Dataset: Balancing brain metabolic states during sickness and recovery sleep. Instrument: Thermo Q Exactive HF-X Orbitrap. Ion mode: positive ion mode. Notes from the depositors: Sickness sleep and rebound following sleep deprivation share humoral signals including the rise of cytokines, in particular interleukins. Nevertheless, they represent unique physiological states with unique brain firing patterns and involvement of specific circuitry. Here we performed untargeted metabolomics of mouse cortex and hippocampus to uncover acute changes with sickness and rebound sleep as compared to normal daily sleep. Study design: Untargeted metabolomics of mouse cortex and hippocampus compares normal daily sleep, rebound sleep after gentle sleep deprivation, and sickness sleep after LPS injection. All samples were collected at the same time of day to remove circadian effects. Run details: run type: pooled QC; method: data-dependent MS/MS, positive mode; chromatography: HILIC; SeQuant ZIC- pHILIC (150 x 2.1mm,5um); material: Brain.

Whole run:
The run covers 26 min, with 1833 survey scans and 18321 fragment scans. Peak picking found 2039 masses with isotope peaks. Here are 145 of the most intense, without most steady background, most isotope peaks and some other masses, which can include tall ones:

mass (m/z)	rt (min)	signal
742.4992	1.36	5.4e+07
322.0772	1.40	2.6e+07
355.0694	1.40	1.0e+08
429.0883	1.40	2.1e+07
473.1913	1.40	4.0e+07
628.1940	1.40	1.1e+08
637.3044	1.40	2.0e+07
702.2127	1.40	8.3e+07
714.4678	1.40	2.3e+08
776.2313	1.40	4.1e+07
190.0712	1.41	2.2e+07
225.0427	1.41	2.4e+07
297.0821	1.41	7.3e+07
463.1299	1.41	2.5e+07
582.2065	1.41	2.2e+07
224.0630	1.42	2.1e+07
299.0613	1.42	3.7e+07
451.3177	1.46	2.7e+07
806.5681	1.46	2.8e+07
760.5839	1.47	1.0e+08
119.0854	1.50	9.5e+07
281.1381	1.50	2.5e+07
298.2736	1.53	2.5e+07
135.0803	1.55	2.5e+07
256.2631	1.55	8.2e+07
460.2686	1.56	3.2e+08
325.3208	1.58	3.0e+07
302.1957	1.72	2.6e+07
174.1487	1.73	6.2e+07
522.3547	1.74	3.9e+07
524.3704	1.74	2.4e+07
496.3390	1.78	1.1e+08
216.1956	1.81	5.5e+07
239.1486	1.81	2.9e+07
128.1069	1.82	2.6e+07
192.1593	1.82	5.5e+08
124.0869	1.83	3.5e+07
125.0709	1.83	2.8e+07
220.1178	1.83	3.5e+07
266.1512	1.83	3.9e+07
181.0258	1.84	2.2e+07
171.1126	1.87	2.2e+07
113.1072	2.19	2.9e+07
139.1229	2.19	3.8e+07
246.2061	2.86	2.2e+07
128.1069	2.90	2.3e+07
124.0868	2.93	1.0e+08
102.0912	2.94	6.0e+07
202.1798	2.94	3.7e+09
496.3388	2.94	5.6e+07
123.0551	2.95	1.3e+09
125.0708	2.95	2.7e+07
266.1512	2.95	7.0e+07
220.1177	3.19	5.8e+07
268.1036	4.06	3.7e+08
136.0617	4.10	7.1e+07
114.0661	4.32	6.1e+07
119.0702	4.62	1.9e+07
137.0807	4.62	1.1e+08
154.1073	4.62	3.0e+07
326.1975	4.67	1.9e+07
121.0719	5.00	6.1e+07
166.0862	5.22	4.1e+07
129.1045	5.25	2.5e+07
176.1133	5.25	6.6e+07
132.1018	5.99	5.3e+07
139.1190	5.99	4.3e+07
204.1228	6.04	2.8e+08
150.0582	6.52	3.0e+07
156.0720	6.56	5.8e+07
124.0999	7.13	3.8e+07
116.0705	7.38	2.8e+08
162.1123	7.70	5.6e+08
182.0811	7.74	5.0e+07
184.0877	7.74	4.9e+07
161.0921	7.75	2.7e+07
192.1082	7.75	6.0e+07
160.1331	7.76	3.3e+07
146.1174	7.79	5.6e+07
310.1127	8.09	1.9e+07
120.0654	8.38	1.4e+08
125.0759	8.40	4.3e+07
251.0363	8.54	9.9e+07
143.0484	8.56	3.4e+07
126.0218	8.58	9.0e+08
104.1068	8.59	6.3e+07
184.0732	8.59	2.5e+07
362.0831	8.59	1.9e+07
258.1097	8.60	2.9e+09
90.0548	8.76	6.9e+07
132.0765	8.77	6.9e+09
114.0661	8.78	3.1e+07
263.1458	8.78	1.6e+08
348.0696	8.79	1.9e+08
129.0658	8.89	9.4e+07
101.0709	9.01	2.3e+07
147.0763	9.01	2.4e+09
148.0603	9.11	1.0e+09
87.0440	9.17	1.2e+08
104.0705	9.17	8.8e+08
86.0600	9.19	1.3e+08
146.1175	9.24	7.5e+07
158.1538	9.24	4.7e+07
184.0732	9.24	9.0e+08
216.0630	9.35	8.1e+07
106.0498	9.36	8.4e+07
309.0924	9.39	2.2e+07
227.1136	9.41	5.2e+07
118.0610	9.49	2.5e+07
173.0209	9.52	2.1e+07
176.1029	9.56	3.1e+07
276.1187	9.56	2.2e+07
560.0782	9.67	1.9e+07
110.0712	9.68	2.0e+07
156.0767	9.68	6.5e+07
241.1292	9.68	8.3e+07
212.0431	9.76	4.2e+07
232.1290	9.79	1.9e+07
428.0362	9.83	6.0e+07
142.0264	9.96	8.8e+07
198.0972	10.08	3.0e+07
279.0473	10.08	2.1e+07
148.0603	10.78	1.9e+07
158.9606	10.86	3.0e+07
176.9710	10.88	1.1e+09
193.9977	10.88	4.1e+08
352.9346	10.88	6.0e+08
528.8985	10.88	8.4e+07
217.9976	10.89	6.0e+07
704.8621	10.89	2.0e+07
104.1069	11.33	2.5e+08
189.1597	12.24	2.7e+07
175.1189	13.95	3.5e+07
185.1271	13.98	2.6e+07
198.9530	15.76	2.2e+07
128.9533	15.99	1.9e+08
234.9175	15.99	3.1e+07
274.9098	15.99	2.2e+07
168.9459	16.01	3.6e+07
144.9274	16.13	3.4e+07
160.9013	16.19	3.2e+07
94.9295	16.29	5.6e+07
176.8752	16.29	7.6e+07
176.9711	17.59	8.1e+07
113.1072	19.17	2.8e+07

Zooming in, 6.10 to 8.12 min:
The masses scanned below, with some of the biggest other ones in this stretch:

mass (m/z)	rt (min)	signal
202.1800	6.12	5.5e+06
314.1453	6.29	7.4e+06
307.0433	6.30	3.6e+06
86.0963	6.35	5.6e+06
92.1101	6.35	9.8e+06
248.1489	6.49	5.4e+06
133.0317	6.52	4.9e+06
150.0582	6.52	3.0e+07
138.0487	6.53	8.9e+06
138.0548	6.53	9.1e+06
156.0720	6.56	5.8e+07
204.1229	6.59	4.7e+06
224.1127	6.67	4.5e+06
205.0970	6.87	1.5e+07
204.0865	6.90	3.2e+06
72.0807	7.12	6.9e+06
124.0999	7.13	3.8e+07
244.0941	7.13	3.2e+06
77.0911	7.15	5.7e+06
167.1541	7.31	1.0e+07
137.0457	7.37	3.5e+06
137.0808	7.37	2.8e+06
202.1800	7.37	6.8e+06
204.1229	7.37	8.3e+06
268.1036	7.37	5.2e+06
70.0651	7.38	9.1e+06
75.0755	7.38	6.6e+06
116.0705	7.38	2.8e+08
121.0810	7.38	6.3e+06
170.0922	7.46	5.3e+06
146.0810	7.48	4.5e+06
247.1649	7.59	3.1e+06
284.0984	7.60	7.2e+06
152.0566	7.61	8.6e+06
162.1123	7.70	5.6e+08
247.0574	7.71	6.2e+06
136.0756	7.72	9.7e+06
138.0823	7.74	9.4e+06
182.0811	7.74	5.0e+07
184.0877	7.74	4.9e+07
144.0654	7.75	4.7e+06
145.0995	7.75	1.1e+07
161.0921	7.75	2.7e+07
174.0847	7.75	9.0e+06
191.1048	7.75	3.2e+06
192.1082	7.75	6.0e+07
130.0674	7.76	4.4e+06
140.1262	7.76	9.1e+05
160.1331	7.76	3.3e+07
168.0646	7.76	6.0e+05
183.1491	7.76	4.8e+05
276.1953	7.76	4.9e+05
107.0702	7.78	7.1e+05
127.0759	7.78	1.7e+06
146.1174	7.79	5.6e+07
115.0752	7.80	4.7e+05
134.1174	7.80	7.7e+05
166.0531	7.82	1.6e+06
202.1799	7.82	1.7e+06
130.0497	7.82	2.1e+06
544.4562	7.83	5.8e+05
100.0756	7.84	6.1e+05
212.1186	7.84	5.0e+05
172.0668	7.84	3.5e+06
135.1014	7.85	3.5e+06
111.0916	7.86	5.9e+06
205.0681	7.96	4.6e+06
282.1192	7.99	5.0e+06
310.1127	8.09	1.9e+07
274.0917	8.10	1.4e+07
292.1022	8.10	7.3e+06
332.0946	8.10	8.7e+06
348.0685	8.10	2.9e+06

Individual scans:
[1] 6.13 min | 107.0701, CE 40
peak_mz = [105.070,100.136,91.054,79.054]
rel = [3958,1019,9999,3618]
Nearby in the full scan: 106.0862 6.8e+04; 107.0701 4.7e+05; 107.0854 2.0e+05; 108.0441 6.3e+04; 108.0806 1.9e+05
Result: C4H11O3+; most likely C4H10O3 as [M+H]+. No structure assigned. Much of the strong signal is not assigned to this ion.

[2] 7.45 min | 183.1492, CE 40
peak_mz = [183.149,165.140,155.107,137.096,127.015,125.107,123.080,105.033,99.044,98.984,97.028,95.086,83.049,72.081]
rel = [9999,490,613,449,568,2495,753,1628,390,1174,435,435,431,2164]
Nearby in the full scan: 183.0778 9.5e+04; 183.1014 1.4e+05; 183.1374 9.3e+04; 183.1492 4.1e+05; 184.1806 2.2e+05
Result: Best ion formula, uncertain: C10H19N2O+. (p = 0.79).
Assigned peaks: 183.149 C10H19N2O+ (precursor) | 137.096 C9H13O+ | 125.107 C7H13N2+ | 123.080 C8H11O+ | 95.086 C7H11+ | 83.049 C5H7O+ | 72.081 C4H10N+

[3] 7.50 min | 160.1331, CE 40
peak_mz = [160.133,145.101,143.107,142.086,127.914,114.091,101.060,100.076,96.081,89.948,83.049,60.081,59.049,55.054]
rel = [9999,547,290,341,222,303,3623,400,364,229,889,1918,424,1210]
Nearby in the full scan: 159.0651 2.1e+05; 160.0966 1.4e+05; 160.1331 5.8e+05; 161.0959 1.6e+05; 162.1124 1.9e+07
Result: Ion formula C8H18NO2+; adduct and structure open. (p = 1.00).
Assigned peaks: 160.133 C8H18NO2+ (precursor) | 143.107 C8H15O2+ | 114.091 C6H12NO+ | 101.060 C5H9O2+ | 100.076 C5H10NO+ | 96.081 C6H10N+ | 83.049 C5H7O+ | 60.081 C3H10N+ | 59.049 C3H7O+ | 55.054 C4H7+

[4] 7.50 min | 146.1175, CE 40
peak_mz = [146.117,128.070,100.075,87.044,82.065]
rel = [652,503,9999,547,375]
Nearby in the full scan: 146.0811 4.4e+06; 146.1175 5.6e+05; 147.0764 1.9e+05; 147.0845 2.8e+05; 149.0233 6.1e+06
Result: Ion formula C7H16NO2+; adduct and structure open. (p = 1.00).
Assigned peaks: 146.117 C7H16NO2+ (precursor) | 100.075 C5H10NO+ | 87.044 C4H7O2+

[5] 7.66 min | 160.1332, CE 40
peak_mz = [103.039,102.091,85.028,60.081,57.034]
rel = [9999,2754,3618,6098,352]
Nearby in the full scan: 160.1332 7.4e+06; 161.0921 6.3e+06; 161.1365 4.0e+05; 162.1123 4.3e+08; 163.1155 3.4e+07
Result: Ion formula C8H18NO2+; adduct and structure open. (p = 1.00).
Assigned peaks: 102.091 C5H12NO+ | 85.028 C4H5O2+ | 60.081 C3H10N+

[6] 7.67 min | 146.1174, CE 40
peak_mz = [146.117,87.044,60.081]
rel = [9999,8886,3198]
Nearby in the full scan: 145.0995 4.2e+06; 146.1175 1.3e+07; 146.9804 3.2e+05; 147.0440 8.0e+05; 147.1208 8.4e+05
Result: Tentatively Deoxycarnitine, C[N+](C)(C)CCCC(=O)O (C7H16NO2, [M]+). (p = 0.62).
Assigned peaks: 146.117 C7H16NO2+ (precursor) | 87.044 C4H7O2+ | 60.081 C3H10N+
Candidates for C7H16NO2 [M]+, with the chance of each: Deoxycarnitine, C[N+](C)(C)CCCC(=O)O: 0.62 | Acetylcholine, CC(=O)OCC[N+](C)(C)C: 0.10 | other: 0.28

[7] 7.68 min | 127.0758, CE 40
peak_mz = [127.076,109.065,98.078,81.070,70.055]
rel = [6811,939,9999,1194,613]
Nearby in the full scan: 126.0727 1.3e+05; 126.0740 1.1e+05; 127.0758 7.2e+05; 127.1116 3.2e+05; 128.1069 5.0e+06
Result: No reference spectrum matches. No confident formula. Losses from the precursor: CH2O2 to 81.070. Low-mass fragments fit 109.065 C7H9O+, 81.070 C6H9+.

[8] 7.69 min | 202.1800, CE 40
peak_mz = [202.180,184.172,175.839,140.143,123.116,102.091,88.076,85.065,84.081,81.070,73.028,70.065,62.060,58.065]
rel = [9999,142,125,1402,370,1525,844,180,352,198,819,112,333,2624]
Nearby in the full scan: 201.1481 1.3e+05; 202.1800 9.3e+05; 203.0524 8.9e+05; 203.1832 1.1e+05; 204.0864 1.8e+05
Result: C11H24NO2+; most likely C11H23NO2 as [M+H]+. No structure assigned. (p = 0.76).
Assigned peaks: 202.180 C11H24NO2+ (precursor) | 140.143 C9H18N+ | 123.116 C9H15+ | 102.091 C5H12NO+ | 88.076 C4H10NO+ | 85.065 C5H9O+ | 84.081 C5H10N+ | 81.070 C6H9+ | 73.028 C3H5O2+ | 70.065 C4H8N+ | 62.060 C2H8NO+ | 58.065 C3H8N+
Candidates for C11H23NO2 [M+H]+, with the chance of each: 4-Hydroxy-1-(2-hydroxyethyl)-2,2,6,6-tetramethylpiperidine, CC1(C)CC(O)CC(C)(C)N1CCO: 0.37 | 1-(1-hydroxyethyl)-2,2,6,6-tetramethylpiperidin-4-ol, CC(O)N1C(C)(C)CC(O)CC1(C)C: 0.27 | other: 0.36

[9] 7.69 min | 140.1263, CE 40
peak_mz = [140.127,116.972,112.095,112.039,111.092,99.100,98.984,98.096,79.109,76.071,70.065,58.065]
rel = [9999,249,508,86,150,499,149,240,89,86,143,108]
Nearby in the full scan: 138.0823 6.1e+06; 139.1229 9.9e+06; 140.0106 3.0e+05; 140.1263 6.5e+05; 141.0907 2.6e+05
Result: Ion formula C8H15N2+; adduct and structure open. What was isolated is the M+1 isotope of that ion.

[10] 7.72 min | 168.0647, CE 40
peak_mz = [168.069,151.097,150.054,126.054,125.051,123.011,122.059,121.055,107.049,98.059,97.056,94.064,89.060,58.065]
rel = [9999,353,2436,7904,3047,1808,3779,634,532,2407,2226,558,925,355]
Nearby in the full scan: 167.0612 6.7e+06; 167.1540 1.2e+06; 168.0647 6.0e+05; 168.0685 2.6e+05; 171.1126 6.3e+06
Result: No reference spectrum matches. No confident formula. Losses from the precursor: H2O to 150.054, C2H2O to 126.054, CH2O2 to 122.059. Low-mass fragments fit 150.054 C8H8NO2+, 107.049 C7H7O+, 89.060 C4H9O2+.

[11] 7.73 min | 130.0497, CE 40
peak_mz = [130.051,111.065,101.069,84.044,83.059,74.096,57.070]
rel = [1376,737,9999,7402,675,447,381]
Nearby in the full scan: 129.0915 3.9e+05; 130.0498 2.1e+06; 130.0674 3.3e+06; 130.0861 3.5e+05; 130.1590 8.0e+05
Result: C5H8NO3+; most likely C5H7NO3 as [M+H]+. No structure assigned. The spectrum may be mixed.

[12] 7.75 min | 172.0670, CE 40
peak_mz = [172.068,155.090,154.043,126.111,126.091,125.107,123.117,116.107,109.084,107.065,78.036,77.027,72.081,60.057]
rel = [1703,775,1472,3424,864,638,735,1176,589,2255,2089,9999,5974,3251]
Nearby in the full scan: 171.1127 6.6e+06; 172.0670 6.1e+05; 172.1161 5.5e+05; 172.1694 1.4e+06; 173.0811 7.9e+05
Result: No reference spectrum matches. No confident formula. Low-mass fragments fit 126.091 C7H12NO+. The spectrum may be mixed.

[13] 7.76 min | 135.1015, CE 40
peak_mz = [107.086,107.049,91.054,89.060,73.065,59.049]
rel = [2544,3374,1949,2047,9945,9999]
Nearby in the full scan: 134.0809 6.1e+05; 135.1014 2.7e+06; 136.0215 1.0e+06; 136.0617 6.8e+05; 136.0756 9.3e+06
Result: [M+H]+ of C6H14O3; a weak lead is 2-(2-Ethoxyethoxy)ethanol, CCOCCOCCO or something close to it. (p = 0.52). Class: Organooxygen compounds.
Assigned peaks: 89.060 C4H9O2+ | 73.065 C4H9O+ | 59.049 C3H7O+
Candidates for C6H14O3 [M+H]+, with the chance of each: 2-(2-Ethoxyethoxy)ethanol, CCOCCOCCO: 0.43 | other: 0.57

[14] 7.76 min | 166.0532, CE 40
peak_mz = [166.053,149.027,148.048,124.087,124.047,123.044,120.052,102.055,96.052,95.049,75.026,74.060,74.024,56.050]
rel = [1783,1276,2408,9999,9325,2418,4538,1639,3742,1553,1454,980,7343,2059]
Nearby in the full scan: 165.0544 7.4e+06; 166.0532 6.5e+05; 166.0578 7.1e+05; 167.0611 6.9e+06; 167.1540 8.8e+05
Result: Best ion formula, uncertain: C5H12NO3S+. This scan alone may not settle the call. Much of the strong signal is not assigned to this ion. The spectrum may be mixed.

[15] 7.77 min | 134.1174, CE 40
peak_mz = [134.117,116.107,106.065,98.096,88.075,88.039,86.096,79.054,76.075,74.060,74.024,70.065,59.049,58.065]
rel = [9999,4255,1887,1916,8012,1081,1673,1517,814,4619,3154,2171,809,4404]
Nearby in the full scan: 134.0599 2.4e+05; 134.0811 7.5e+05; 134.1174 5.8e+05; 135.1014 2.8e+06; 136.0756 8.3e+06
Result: C6H16NO2+; most likely C6H15NO2 as [M+H]+. No structure assigned. (p = 0.93).
Assigned peaks: 134.117 C6H16NO2+ (precursor) | 116.107 C6H14NO+ | 98.096 C6H12N+ | 88.075 C4H10NO+ | 86.096 C5H12N+ | 76.075 C3H10NO+ | 74.060 C3H8NO+ | 70.065 C4H8N+ | 59.049 C3H7O+ | 58.065 C3H8N+
Candidates for C6H15NO2 [M+H]+, with the chance of each: CC(C)NC(C)C(O)O (in silico): 0.08 | 2-(propylamino)propane-1,1-diol, CCCNC(C)C(O)O: 0.06 | other: 0.86

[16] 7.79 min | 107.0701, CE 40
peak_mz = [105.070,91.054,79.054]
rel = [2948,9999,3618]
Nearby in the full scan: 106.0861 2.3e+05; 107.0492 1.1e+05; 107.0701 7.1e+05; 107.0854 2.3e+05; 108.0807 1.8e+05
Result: C4H11O3+; most likely C4H10O3 as [M+H]+. No structure assigned.

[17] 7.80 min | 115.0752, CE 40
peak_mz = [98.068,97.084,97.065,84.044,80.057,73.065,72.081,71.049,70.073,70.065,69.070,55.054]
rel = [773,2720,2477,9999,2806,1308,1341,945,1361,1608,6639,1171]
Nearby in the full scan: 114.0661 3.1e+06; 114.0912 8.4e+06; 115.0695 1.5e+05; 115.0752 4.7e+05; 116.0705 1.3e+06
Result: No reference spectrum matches. No confident formula. Losses from the precursor: CH2O2 to 69.070. Low-mass fragments fit 97.065 C6H9O+, 84.044 C4H6NO+, 73.065 C4H9O+, 71.049 C4H7O+, 70.065 C4H8N+, 69.070 C5H9+, 55.054 C4H7+. The spectrum may be mixed.

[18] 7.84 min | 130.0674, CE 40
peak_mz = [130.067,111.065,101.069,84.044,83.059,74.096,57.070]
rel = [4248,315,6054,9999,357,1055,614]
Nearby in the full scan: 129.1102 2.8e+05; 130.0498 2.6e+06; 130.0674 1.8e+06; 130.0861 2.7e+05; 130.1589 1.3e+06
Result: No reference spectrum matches. No confident formula. Low-mass fragments fit 57.070 C4H9+. The spectrum may be mixed.

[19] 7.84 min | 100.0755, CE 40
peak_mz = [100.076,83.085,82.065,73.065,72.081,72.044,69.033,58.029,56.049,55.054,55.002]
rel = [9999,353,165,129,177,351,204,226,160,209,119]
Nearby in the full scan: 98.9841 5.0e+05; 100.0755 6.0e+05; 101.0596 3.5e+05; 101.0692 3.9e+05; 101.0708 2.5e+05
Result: C5H10NO+; most likely C5H9NO as [M+H]+. No structure assigned. (p = 0.83).
Assigned peaks: 100.076 C5H10NO+ (precursor) | 82.065 C5H8N+ | 73.065 C4H9O+ | 72.081 C4H10N+ | 72.044 C3H6NO+ | 69.033 C4H5O+ | 58.029 C2H4NO+ | 56.049 C3H6N+ | 55.054 C4H7+
Candidates for C5H9NO [M+H]+, with the chance of each: Butyl isocyanate, CCCCN=C=O: 0.08 | 4-ethylazetidin-2-one, CCC1CC(=O)N1: 0.07 | other: 0.85

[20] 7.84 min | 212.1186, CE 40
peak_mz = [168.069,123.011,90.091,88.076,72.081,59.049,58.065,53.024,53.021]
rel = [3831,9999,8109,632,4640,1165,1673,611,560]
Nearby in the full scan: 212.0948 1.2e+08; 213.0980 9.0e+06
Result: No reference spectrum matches. No confident formula. Low-mass fragments fit 72.081 C4H10N+, 58.065 C3H8N+. The spectrum may be mixed.

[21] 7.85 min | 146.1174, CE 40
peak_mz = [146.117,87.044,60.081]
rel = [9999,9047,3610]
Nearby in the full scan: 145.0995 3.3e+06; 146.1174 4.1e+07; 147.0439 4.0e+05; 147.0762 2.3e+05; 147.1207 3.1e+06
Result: Ion formula C7H16NO2+; adduct and structure open. (p = 1.00).
Assigned peaks: 146.117 C7H16NO2+ (precursor) | 87.044 C4H7O2+ | 60.081 C3H10N+
Candidates for C7H16NO2 [M]+, with the chance of each: Deoxycarnitine, C[N+](C)(C)CCCC(=O)O: 0.41 | Acetylcholine, CC(=O)OCC[N+](C)(C)C: 0.32 | other: 0.27

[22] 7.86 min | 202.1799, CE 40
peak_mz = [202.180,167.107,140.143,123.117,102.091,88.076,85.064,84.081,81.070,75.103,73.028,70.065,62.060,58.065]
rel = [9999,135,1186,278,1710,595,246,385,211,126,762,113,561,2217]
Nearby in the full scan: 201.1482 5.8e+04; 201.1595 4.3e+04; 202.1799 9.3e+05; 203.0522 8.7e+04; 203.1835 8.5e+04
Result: [M+H]+ of C11H23NO2; a weak lead is 4-Hydroxy-1-(2-hydroxyethyl)-2,2,6,6-tetramethylpiperidine, CC1(C)CC(O)CC(C)(C)N1CCO or something close to it. (p = 0.50).
Assigned peaks: 202.180 C11H24NO2+ (precursor) | 140.143 C9H18N+ | 123.117 C9H15+ | 102.091 C5H12NO+ | 88.076 C4H10NO+ | 85.064 C5H9O+ | 84.081 C5H10N+ | 81.070 C6H9+ | 73.028 C3H5O2+ | 70.065 C4H8N+ | 62.060 C2H8NO+ | 58.065 C3H8N+
Candidates for C11H23NO2 [M+H]+, with the chance of each: 4-Hydroxy-1-(2-hydroxyethyl)-2,2,6,6-tetramethylpiperidine, CC1(C)CC(O)CC(C)(C)N1CCO: 0.37 | 1-(1-hydroxyethyl)-2,2,6,6-tetramethylpiperidin-4-ol, CC(O)N1C(C)(C)CC(O)CC1(C)C: 0.27 | other: 0.36

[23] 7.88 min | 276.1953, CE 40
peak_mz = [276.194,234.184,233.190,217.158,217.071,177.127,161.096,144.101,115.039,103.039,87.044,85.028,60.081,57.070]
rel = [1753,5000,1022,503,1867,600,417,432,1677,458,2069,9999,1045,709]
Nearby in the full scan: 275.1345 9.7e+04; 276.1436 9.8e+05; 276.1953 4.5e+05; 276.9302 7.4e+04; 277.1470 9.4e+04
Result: Best ion formula, uncertain: C17H26NO2+. (p = 0.65) The spectrum may be mixed.
Assigned peaks: 276.194 C17H26NO2+ (precursor) | 234.184 C15H24NO+ | 233.190 C16H25O+ | 217.158 C15H21O+ | 177.127 C12H17O+ | 161.096 C11H13O+ | 144.101 C7H14NO2+ | 87.044 C4H7O2+ | 85.028 C4H5O2+ | 60.081 C3H10N+ | 57.070 C4H9+

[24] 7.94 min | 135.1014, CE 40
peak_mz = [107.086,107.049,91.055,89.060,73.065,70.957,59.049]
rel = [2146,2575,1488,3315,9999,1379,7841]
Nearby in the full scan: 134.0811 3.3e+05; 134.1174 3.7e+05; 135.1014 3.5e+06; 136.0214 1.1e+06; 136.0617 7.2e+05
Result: [M+H]+ of C6H14O3; a weak lead is 2-(2-Ethoxyethoxy)ethanol, CCOCCOCCO or something close to it. (p = 0.52).
Assigned peaks: 89.060 C4H9O2+ | 73.065 C4H9O+ | 59.049 C3H7O+
Candidates for C6H14O3 [M+H]+, with the chance of each: 2-(2-Ethoxyethoxy)ethanol, CCOCCOCCO: 0.45 | other: 0.55

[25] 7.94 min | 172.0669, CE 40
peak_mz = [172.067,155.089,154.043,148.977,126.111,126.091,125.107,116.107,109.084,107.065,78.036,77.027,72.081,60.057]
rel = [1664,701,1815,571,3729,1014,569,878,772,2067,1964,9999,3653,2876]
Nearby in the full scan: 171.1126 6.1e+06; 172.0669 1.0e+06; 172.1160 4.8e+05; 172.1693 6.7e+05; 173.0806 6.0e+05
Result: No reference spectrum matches. No confident formula. Low-mass fragments fit 126.091 C7H12NO+. The spectrum may be mixed.

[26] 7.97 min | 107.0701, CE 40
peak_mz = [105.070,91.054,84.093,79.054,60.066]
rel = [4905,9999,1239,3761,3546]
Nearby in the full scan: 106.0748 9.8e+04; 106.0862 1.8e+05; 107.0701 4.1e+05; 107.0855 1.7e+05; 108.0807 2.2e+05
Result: Best ion formula, uncertain: C4H11O3+. Much of the strong signal is not assigned to this ion.

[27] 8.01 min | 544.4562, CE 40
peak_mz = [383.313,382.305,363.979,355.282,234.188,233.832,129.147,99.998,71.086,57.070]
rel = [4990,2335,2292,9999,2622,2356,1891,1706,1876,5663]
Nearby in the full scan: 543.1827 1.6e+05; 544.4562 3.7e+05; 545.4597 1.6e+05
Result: Ion formula C31H62NO6+; adduct and structure open. This scan alone may not settle the call.

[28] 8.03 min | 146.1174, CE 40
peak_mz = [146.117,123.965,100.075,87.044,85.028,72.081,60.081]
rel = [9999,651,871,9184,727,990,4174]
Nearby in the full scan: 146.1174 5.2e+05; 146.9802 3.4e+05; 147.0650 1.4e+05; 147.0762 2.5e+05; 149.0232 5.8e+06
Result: Ion formula C7H16NO2+; adduct and structure open. (p = 1.00). Class: Organonitrogen compounds.
Assigned peaks: 146.117 C7H16NO2+ (precursor) | 100.075 C5H10NO+ | 87.044 C4H7O2+ | 72.081 C4H10N+ | 60.081 C3H10N+

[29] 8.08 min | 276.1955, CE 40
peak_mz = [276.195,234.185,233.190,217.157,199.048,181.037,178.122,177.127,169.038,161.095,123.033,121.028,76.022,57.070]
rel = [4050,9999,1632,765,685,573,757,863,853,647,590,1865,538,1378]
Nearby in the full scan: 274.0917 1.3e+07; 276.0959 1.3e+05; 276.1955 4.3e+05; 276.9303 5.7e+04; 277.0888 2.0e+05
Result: Best ion formula, uncertain: C17H26NO2+. (p = 0.79).
Assigned peaks: 276.195 C17H26NO2+ (precursor) | 234.185 C15H24NO+ | 233.190 C16H25O+ | 178.122 C11H16NO+ | 177.127 C12H17O+ | 161.095 C11H13O+ | 121.028 C7H5O2+ | 57.070 C4H9+

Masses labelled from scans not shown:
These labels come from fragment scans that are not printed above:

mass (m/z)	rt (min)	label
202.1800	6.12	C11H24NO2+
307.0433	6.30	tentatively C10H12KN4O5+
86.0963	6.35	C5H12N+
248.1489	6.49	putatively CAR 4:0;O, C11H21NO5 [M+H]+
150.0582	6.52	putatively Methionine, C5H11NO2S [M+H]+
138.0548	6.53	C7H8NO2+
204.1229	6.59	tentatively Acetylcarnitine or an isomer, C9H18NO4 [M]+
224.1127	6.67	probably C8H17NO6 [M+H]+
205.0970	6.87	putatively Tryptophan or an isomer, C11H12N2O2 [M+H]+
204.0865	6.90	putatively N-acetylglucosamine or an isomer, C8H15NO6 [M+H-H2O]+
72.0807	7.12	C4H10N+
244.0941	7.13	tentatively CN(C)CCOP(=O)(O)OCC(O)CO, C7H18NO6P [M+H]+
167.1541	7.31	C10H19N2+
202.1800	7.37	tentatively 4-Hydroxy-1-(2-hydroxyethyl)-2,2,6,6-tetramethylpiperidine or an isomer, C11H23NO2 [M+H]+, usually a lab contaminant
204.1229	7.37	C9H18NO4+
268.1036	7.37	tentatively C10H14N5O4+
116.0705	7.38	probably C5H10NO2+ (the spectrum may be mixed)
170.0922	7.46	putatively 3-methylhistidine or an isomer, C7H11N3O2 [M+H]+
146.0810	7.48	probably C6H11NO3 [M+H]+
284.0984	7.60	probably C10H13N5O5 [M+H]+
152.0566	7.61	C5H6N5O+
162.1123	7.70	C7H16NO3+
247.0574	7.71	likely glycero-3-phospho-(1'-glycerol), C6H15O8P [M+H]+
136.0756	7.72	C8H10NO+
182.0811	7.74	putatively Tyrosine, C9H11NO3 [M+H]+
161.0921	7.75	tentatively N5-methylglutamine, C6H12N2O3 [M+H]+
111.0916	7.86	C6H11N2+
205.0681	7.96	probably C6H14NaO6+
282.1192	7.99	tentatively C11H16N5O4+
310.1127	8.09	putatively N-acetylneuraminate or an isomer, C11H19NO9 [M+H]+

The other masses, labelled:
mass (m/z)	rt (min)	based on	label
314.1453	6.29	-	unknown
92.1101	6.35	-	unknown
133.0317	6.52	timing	probably [M+H-NH3]+ of the molecule that gives 150.0582 (putatively Methionine)
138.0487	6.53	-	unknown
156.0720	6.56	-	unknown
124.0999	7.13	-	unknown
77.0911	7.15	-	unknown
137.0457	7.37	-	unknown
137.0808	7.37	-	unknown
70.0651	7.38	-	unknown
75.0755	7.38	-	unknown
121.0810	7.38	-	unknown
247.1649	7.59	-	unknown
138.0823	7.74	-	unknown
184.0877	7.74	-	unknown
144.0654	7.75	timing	probably [M+H-NH3]+ of the molecule that gives 161.0921 (tentatively N5-methylglutamine)
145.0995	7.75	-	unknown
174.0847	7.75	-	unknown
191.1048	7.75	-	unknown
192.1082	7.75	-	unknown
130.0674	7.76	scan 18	unknown
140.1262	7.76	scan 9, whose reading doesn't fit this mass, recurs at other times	unknown (perhaps background, or a peak's tail)
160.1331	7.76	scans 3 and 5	C8H18NO2+
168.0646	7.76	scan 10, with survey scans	probably an isotope peak of 167.0612
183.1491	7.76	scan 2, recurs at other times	tentatively C10H19N2O+ (perhaps background, or a peak's tail)
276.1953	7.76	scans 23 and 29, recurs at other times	tentatively C17H26NO2+ (the spectrum may be mixed) (perhaps background, or a peak's tail)
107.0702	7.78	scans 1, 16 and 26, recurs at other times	probably C4H10O3 [M+H]+ (the spectrum may be mixed) (perhaps background, or a peak's tail)
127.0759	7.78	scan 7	unknown
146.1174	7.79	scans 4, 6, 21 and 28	tentatively Deoxycarnitine, C7H16NO2 [M]+
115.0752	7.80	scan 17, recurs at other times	unknown (perhaps background, or a peak's tail)
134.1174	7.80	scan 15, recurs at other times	probably C6H15NO2 [M+H]+ (perhaps background, or a peak's tail)
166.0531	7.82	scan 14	tentatively C5H12NO3S+ (the spectrum may be mixed)
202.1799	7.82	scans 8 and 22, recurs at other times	tentatively 4-Hydroxy-1-(2-hydroxyethyl)-2,2,6,6-tetramethylpiperidine or an isomer, C11H23NO2 [M+H]+, usually a lab contaminant (perhaps background, or a peak's tail)
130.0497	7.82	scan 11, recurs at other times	probably C5H7NO3 [M+H]+ (the spectrum may be mixed) (perhaps background, or a peak's tail)
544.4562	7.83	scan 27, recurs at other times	probably C31H62NO6+ (perhaps background, or a peak's tail)
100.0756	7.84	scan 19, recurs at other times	probably C5H9NO [M+H]+ (perhaps background, or a peak's tail)
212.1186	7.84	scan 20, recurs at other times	unknown (perhaps background, or a peak's tail)
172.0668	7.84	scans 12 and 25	unknown
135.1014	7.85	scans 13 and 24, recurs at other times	tentatively 2-(2-Ethoxyethoxy)ethanol or an isomer, C6H14O3 [M+H]+, usually a lab contaminant (perhaps background, or a peak's tail)
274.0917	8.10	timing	probably [M+H-2H2O]+ of the molecule that gives 310.1127 (putatively N-acetylneuraminate or an isomer)
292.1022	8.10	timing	probably [M+H-H2O]+ of the molecule that gives 310.1127 (putatively N-acetylneuraminate or an isomer)
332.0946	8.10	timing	probably [M+Na]+ of the molecule that gives 310.1127 (putatively N-acetylneuraminate or an isomer)
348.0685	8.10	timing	probably [M+K]+ of the molecule that gives 310.1127 (putatively N-acetylneuraminate or an isomer)

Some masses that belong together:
- At 6.52 min, 2 masses probably come from one molecule, putatively Methionine (C5H11NO2S): 150.0582 [M+H]+ and 133.0317 [M+H-NH3]+.
- At 7.75 min, 2 masses probably come from one molecule, tentatively N5-methylglutamine (C6H12N2O3): 161.0921 [M+H]+ and 144.0654 [M+H-NH3]+.
- At 8.09 min, 5 masses probably come from one molecule, putatively N-acetylneuraminate or an isomer (C11H19NO9): 310.1127 [M+H]+, 332.0946 [M+Na]+, 348.0685 [M+K]+, 292.1022 [M+H-H2O]+ and 274.0917 [M+H-2H2O]+.